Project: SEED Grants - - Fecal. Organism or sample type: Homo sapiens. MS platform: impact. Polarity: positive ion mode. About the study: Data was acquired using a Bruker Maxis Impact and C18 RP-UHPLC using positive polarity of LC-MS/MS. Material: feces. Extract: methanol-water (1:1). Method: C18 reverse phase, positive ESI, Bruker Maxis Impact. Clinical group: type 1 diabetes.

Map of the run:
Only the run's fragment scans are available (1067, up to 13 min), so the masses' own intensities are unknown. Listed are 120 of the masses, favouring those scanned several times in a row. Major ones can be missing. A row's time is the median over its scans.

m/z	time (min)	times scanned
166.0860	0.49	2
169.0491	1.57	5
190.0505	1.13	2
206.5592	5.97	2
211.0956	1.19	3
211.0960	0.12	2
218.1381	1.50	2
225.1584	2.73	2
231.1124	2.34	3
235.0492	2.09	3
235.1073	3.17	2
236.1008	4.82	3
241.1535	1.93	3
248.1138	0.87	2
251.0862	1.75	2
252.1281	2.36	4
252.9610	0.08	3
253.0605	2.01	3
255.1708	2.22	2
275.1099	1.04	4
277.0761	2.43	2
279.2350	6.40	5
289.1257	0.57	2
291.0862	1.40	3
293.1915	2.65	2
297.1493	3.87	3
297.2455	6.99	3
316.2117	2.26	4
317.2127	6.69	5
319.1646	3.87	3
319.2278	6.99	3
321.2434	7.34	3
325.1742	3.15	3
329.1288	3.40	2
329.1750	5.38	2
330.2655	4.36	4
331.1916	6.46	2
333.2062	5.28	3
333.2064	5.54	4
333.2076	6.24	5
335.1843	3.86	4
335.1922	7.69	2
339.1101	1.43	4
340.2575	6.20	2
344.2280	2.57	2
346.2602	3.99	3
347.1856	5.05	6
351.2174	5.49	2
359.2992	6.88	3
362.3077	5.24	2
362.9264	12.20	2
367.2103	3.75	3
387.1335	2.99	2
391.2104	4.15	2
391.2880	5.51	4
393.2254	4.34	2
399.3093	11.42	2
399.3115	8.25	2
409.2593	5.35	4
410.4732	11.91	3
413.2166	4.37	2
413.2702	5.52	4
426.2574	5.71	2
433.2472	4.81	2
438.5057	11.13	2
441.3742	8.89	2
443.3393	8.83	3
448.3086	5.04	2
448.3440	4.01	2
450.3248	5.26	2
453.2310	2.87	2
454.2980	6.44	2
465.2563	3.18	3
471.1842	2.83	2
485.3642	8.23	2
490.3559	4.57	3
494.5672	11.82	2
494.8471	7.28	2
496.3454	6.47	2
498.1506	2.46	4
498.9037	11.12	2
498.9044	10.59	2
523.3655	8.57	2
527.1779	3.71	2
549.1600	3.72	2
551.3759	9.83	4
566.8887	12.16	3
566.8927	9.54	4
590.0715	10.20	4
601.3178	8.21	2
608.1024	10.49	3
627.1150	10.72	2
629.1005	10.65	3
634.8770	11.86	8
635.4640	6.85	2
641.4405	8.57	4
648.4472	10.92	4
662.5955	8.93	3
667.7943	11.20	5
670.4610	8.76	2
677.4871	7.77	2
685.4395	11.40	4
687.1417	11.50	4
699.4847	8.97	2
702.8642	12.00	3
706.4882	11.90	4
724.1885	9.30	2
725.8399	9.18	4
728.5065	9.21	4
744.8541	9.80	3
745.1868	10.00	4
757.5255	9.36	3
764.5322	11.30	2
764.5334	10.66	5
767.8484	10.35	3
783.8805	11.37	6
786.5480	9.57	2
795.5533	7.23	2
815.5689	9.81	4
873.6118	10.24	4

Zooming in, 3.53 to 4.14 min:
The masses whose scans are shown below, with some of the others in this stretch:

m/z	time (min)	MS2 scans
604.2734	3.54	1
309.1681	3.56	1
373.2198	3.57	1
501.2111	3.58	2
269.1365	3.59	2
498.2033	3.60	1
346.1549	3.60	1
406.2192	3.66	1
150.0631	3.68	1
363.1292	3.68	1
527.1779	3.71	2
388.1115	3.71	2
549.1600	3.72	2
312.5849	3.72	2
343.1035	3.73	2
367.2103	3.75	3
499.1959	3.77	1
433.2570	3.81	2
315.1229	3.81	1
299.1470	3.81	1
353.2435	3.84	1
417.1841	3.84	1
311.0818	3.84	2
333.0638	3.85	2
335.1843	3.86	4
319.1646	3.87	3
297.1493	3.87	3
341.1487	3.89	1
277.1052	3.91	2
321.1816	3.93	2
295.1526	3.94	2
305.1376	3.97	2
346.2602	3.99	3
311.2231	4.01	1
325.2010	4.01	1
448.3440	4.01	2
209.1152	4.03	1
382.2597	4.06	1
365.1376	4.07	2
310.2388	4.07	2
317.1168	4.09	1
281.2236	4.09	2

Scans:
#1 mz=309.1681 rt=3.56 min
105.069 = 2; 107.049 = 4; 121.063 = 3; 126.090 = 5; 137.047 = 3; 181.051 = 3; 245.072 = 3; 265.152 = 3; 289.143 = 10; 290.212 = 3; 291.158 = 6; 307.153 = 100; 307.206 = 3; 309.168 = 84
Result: Ion formula probably C15H26NaO5+.

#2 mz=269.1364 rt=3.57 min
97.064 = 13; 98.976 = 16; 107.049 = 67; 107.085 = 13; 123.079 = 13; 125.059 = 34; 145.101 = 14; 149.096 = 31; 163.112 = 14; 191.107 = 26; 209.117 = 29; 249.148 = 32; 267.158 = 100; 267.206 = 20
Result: Neutral losses: C6H10O4 to 123.079.

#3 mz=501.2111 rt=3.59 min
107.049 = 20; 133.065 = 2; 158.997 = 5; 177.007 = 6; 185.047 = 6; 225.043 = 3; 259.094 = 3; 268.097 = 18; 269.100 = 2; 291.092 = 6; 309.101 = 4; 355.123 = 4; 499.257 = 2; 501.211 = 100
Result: [M+Na]+ of C25H34O9; a weak lead is OCC1OC(OC(CCc2ccc(O)cc2)CC(O)CCc2ccc(O)cc2)C(O)C(O)C1O or something close to it. Confidence 0.51.

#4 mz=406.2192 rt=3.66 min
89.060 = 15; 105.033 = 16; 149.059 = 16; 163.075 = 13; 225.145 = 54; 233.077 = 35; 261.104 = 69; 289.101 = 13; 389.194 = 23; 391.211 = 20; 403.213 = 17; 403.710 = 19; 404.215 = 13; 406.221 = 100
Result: Neutral losses: NH3 to 389.194. Low-mass fragments fit 89.060 C4H9O2+. Often a marker: 89.060 (polyethylene glycol unit); isomers are possible.

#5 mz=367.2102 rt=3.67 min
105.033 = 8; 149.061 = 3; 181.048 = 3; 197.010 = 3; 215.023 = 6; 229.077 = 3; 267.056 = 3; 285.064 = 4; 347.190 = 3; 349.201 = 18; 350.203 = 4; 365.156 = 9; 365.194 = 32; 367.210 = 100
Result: Ion formula probably C18H32NaO6+. A better scan would help confirm this.

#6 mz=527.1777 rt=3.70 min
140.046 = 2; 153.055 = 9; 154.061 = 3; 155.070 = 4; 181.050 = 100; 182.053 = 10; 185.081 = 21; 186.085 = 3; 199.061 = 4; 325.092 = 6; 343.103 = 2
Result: [M+H]+ of C24H30O13; a weak lead is COc1cc(C(=O)OCC2OC(Oc3cc(OC)c(OC)c(OC)c3)C(O)C(O)C2O)cc(OC)c1O or something close to it. Confidence 0.53. Class: Tannins.
Candidates for C24H30O13 [M+H]+, with the chance of each:
- COc1cc(C(=O)OCC2OC(Oc3cc(OC)c(OC)c(OC)c3)C(O)C(O)C2O)cc(OC)c1O 0.12
- COc1cc(OC)c(OC2OC(COC(=O)c3cc(OC)c(O)c(OC)c3)C(O)C(O)C2O)c(OC)c1 (in silico) 0.04
- something else 0.84

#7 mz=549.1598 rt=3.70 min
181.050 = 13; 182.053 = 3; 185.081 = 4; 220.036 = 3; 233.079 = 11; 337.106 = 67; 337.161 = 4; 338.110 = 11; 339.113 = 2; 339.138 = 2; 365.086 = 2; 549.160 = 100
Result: Comes out with scan 6, and together they fit one molecule, C24H30O13, as [M+H]+ there and [M+Na]+ here. [M+Na]+ of C24H30O13; a weak lead is COc1cc(C(=O)OCC2OC(Oc3cc(OC)c(OC)c(OC)c3)C(O)C(O)C2O)cc(OC)c1O or something close to it. Confidence 0.52. Class: Tannins. This ion alone may not settle the call.

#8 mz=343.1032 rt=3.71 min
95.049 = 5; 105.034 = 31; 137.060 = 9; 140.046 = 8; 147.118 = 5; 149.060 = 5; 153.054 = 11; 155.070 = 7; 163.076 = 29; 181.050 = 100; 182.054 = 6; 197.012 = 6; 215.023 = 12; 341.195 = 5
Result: [M+H-H2O]+ of C15H20O10; a weak lead is COc1cc(C(=O)OCC2OC(O)C(O)C(O)C2O)cc(OC)c1O or something close to it. Confidence 0.50.
Candidates for C15H20O10 [M+H-H2O]+, with the chance of each:
- COc1cc(C(=O)OCC2OC(O)C(O)C(O)C2O)cc(OC)c1O 0.42
- Benzoic acid + 1O, 2MeO, O-Hex, COc1cc(C(=O)OC2OC(CO)C(O)C(O)C2O)cc(OC)c1O 0.08
- COc1cc(C(=O)OC2C(O)OC(CO)C(O)C2O)cc(OC)c1O 0.03
- COc1cc(C(=O)OC2C(O)C(O)OC(CO)C2O)cc(OC)c1O (in silico) 0.03
- something else 0.44

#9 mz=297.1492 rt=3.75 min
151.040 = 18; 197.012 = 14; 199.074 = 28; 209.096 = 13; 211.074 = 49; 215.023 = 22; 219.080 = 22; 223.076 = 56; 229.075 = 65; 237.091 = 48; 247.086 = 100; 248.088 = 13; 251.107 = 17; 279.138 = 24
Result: Ion formula probably C19H21O3+. Confidence 0.52.

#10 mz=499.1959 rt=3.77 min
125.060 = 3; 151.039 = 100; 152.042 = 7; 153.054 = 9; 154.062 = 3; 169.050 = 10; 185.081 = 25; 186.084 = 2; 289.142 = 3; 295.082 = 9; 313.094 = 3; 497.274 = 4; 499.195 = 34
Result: C25H32NaO9+; most likely C25H32O9 as [M+Na]+. No structure assigned. This ion alone may not settle the call. Confidence 0.85.

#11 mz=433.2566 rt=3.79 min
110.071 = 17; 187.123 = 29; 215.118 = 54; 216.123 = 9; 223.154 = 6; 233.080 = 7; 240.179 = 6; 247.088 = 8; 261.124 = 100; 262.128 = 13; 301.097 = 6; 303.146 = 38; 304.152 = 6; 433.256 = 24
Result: C21H33N6O4+; most likely C21H32N6O4 as [M+H]+. No structure assigned. Confidence 0.89.

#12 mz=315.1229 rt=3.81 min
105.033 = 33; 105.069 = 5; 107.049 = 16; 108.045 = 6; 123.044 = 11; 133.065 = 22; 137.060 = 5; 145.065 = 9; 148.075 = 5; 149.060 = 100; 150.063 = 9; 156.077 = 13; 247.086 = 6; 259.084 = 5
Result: Likely Diethylene glycol dibenzoate, O=C(OCCOCCOC(=O)c1ccccc1)c1ccccc1 (C18H18O5, [M+H]+). A better scan would help confirm this. Confidence 0.81.
Candidates for C18H18O5 [M+H]+, with the chance of each:
- Diethylene glycol dibenzoate, O=C(OCCOCCOC(=O)c1ccccc1)c1ccccc1 0.81
- something else 0.19

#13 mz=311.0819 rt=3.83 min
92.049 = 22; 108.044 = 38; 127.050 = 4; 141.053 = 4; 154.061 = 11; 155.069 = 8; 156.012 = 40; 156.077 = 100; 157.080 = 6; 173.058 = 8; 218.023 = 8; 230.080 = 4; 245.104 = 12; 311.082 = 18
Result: Composition C12H15N4O4S+; not identified further. Confidence 1.00. Class: Benzene and substituted derivatives.

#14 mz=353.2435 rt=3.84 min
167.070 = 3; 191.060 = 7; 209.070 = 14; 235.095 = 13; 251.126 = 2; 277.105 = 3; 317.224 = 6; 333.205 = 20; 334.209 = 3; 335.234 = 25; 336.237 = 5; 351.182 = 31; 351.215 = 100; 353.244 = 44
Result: C19H33N2O4+; most likely C19H32N2O4 as [M+H]+. No structure assigned. Some main peaks are unassigned, so the spectrum may be mixed.

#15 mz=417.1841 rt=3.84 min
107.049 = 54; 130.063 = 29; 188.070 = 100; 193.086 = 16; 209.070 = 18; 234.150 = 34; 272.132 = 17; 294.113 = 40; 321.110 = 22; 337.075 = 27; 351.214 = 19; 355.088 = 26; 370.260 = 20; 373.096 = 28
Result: C25H25N2O4+; most likely C25H24N2O4 as [M+H]+. No structure assigned. A better scan would help confirm this. Confidence 0.87.

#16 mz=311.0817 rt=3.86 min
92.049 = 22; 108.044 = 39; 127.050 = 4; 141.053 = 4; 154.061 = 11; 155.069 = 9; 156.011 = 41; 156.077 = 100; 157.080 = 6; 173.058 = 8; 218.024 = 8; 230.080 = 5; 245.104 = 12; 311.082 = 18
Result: Composition C12H15N4O4S+; not identified further. Confidence 1.00. Class: Benzene and substituted derivatives.

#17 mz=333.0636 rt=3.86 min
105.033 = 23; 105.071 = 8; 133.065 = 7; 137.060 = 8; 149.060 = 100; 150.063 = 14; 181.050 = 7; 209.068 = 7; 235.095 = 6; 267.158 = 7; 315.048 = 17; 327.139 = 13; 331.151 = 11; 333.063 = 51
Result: Likely inorganic or metal-containing ion. A better scan would help confirm this. Confidence 0.72.

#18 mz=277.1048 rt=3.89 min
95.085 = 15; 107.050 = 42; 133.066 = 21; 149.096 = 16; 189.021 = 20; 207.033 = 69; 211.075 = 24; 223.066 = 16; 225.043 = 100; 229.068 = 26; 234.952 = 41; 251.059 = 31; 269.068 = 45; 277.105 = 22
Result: Likely siloxane background ion. Confidence 0.95.

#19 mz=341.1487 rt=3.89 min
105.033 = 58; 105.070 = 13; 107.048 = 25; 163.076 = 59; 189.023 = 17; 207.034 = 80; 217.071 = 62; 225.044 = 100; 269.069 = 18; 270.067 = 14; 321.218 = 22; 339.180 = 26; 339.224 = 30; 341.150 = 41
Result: C17H22N2NaO4+; most likely C17H22N2O4 as [M+Na]+. No structure assigned. This ion alone may not settle the call. Confidence 0.76.

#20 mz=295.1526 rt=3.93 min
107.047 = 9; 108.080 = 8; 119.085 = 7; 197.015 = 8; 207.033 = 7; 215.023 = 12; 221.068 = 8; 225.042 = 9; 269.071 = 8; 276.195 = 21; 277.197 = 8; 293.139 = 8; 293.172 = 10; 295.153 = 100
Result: Ion formula probably C16H23O5+. A better scan would help confirm this.

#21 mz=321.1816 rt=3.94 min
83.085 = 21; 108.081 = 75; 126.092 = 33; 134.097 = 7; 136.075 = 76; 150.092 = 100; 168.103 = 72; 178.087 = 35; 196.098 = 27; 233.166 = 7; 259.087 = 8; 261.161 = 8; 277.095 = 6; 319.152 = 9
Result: C17H25N2O4+; most likely C17H24N2O4 as [M+H]+. No structure assigned. Confidence 0.90.

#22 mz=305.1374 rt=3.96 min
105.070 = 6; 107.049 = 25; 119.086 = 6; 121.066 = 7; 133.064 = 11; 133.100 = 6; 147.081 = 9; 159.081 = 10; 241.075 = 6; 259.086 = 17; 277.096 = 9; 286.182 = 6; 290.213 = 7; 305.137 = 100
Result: No confident match or formula.

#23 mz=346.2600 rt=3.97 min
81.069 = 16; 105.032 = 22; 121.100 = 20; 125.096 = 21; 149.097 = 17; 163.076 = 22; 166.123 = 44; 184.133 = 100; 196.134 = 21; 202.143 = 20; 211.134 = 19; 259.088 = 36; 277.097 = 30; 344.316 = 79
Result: C18H36NO5+; most likely C18H35NO5 as [M+H]+. No structure assigned. A better scan would help confirm this. Confidence 0.78.

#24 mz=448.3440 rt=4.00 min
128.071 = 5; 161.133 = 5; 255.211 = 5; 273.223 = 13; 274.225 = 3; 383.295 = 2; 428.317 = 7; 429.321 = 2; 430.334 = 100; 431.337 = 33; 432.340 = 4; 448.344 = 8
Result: Composition C27H46NO4+; not identified further. Confidence 1.00. Class: Steroids and steroid derivatives.

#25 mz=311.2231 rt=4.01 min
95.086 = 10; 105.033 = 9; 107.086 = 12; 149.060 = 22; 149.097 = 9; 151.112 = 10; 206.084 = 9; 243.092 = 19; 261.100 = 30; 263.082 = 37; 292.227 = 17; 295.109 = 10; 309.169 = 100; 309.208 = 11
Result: Ion formula probably C18H31O4+. This ion alone may not settle the call. Some main peaks are unassigned, so the spectrum may be mixed.

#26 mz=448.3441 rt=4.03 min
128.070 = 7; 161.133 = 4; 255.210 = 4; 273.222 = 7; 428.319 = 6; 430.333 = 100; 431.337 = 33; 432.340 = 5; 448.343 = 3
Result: Composition C27H46NO4+; not identified further. Confidence 1.00. Class: Steroids and steroid derivatives.

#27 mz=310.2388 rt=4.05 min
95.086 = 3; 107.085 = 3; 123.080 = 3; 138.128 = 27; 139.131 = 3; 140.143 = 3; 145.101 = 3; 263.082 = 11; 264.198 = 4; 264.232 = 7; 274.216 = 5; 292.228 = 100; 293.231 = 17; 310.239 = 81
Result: Composition C18H32NO3+; not identified further. Confidence 1.00.

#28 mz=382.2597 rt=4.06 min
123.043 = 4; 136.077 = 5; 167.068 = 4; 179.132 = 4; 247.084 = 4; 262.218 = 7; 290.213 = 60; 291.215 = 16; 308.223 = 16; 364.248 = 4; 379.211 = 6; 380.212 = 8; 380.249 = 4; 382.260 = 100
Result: C21H36NO5+; most likely C21H35NO5 as [M+H]+. No structure assigned. Confidence 0.81.

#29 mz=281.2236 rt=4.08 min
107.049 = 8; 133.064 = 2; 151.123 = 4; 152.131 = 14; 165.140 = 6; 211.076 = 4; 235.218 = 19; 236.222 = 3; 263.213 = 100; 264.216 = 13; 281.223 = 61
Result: C16H29N2O2+; most likely C16H28N2O2 as [M+H]+. No structure assigned. Confidence 0.98.

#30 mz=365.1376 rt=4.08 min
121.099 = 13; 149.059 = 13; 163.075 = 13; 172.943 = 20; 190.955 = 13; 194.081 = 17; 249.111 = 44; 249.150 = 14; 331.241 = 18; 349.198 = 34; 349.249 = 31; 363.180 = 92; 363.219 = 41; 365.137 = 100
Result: Ion formula probably C20H22NaO5+. A better scan would help confirm this.

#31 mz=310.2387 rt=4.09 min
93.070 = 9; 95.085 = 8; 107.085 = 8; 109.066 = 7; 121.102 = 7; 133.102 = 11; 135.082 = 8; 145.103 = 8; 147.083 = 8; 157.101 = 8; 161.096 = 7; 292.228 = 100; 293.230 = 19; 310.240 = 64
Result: Composition C18H32NO3+; not identified further. Confidence 0.92.

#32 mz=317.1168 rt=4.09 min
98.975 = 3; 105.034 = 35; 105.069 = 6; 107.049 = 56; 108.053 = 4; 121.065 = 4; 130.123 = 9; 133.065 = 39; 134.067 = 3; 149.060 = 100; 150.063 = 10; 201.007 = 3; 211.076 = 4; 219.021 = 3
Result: C15H22ClO5+; most likely C15H21ClO5 as [M+H]+. No structure assigned. A better scan would help confirm this. Confidence 0.77.
Candidates for C15H21ClO5 [M+H]+, with the chance of each:
- 2-[2-[2-(2-chloroethoxy)ethoxy]ethoxy]ethyl benzoate, O=C(OCCOCCOCCOCCCl)c1ccccc1 (in silico) 0.10
- something else 0.90

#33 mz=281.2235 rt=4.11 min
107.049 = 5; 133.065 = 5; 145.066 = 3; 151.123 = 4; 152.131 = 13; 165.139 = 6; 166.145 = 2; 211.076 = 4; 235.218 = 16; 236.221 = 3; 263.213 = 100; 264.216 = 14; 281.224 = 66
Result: C16H29N2O2+; most likely C16H28N2O2 as [M+H]+. No structure assigned. Confidence 0.98.

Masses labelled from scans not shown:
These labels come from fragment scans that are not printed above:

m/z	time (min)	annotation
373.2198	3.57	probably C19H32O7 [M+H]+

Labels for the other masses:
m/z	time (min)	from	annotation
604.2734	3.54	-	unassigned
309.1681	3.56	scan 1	tentatively C15H26NaO5+
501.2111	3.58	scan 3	tentatively OCC1OC(OC(CCc2ccc(O)cc2)CC(O)CCc2ccc(O)cc2)C(O)C(O)C1O or an isomer, C25H34O9 [M+Na]+
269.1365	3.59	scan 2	unassigned
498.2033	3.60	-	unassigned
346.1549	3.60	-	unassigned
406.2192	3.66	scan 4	unassigned
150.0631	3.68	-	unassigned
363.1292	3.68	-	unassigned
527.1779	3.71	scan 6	tentatively COc1cc(C(=O)OCC2OC(Oc3cc(OC)c(OC)c(OC)c3)C(O)C(O)C2O)cc(OC)c1O or an isomer, C24H30O13 [M+H]+
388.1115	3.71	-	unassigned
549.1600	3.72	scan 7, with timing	probably [M+Na]+ of the molecule that gives 527.1779 (C24H30O13)
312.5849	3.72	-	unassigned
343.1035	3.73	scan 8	tentatively COc1cc(C(=O)OCC2OC(O)C(O)C(O)C2O)cc(OC)c1O or an isomer, C15H20O10 [M+H-H2O]+
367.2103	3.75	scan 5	tentatively C18H32NaO6+
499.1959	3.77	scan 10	probably C25H32O9 [M+Na]+
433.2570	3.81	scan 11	probably C21H32N6O4 [M+H]+
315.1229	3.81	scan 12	likely Diethylene glycol dibenzoate, C18H18O5 [M+H]+, usually a lab contaminant
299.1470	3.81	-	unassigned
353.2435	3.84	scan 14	probably C19H32N2O4 [M+H]+ (the spectrum may be mixed)
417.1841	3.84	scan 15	probably C25H24N2O4 [M+H]+
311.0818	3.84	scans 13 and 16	C12H15N4O4S+
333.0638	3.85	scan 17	probably an inorganic or metal-containing ion
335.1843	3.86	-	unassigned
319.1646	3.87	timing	probably [M+H]+ of the molecule that gives 341.1487 (C17H22N2O4)
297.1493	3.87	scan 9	tentatively C19H21O3+
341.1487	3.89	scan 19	probably C17H22N2O4 [M+Na]+
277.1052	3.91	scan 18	probably a siloxane background ion
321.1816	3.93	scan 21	probably C17H24N2O4 [M+H]+
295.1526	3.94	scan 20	tentatively C16H23O5+
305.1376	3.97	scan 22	unassigned
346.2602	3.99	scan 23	probably C18H35NO5 [M+H]+
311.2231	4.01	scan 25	tentatively C18H31O4+ (the spectrum may be mixed)
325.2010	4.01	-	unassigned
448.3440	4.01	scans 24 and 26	C27H46NO4+
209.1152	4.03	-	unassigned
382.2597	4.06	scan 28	probably C21H35NO5 [M+H]+
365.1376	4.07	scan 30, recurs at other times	tentatively C20H22NaO5+ (perhaps background, or a peak's tail)
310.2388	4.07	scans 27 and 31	C18H32NO3+
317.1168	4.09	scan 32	probably C15H21ClO5 [M+H]+
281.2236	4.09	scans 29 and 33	probably C16H28N2O2 [M+H]+

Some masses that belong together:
- At 3.71 min, 2 masses probably come from one molecule, tentatively COc1cc(C(=O)OCC2OC(Oc3cc(OC)c(OC)c(OC)c3)C(O)C(O)C2O)cc(OC)c1O or an isomer (C24H30O13): 527.1779 [M+H]+ and 549.1600 [M+Na]+.
- At 3.89 min, 2 masses probably come from one molecule, C17H22N2O4: 341.1487 [M+Na]+ and 319.1646 [M+H]+.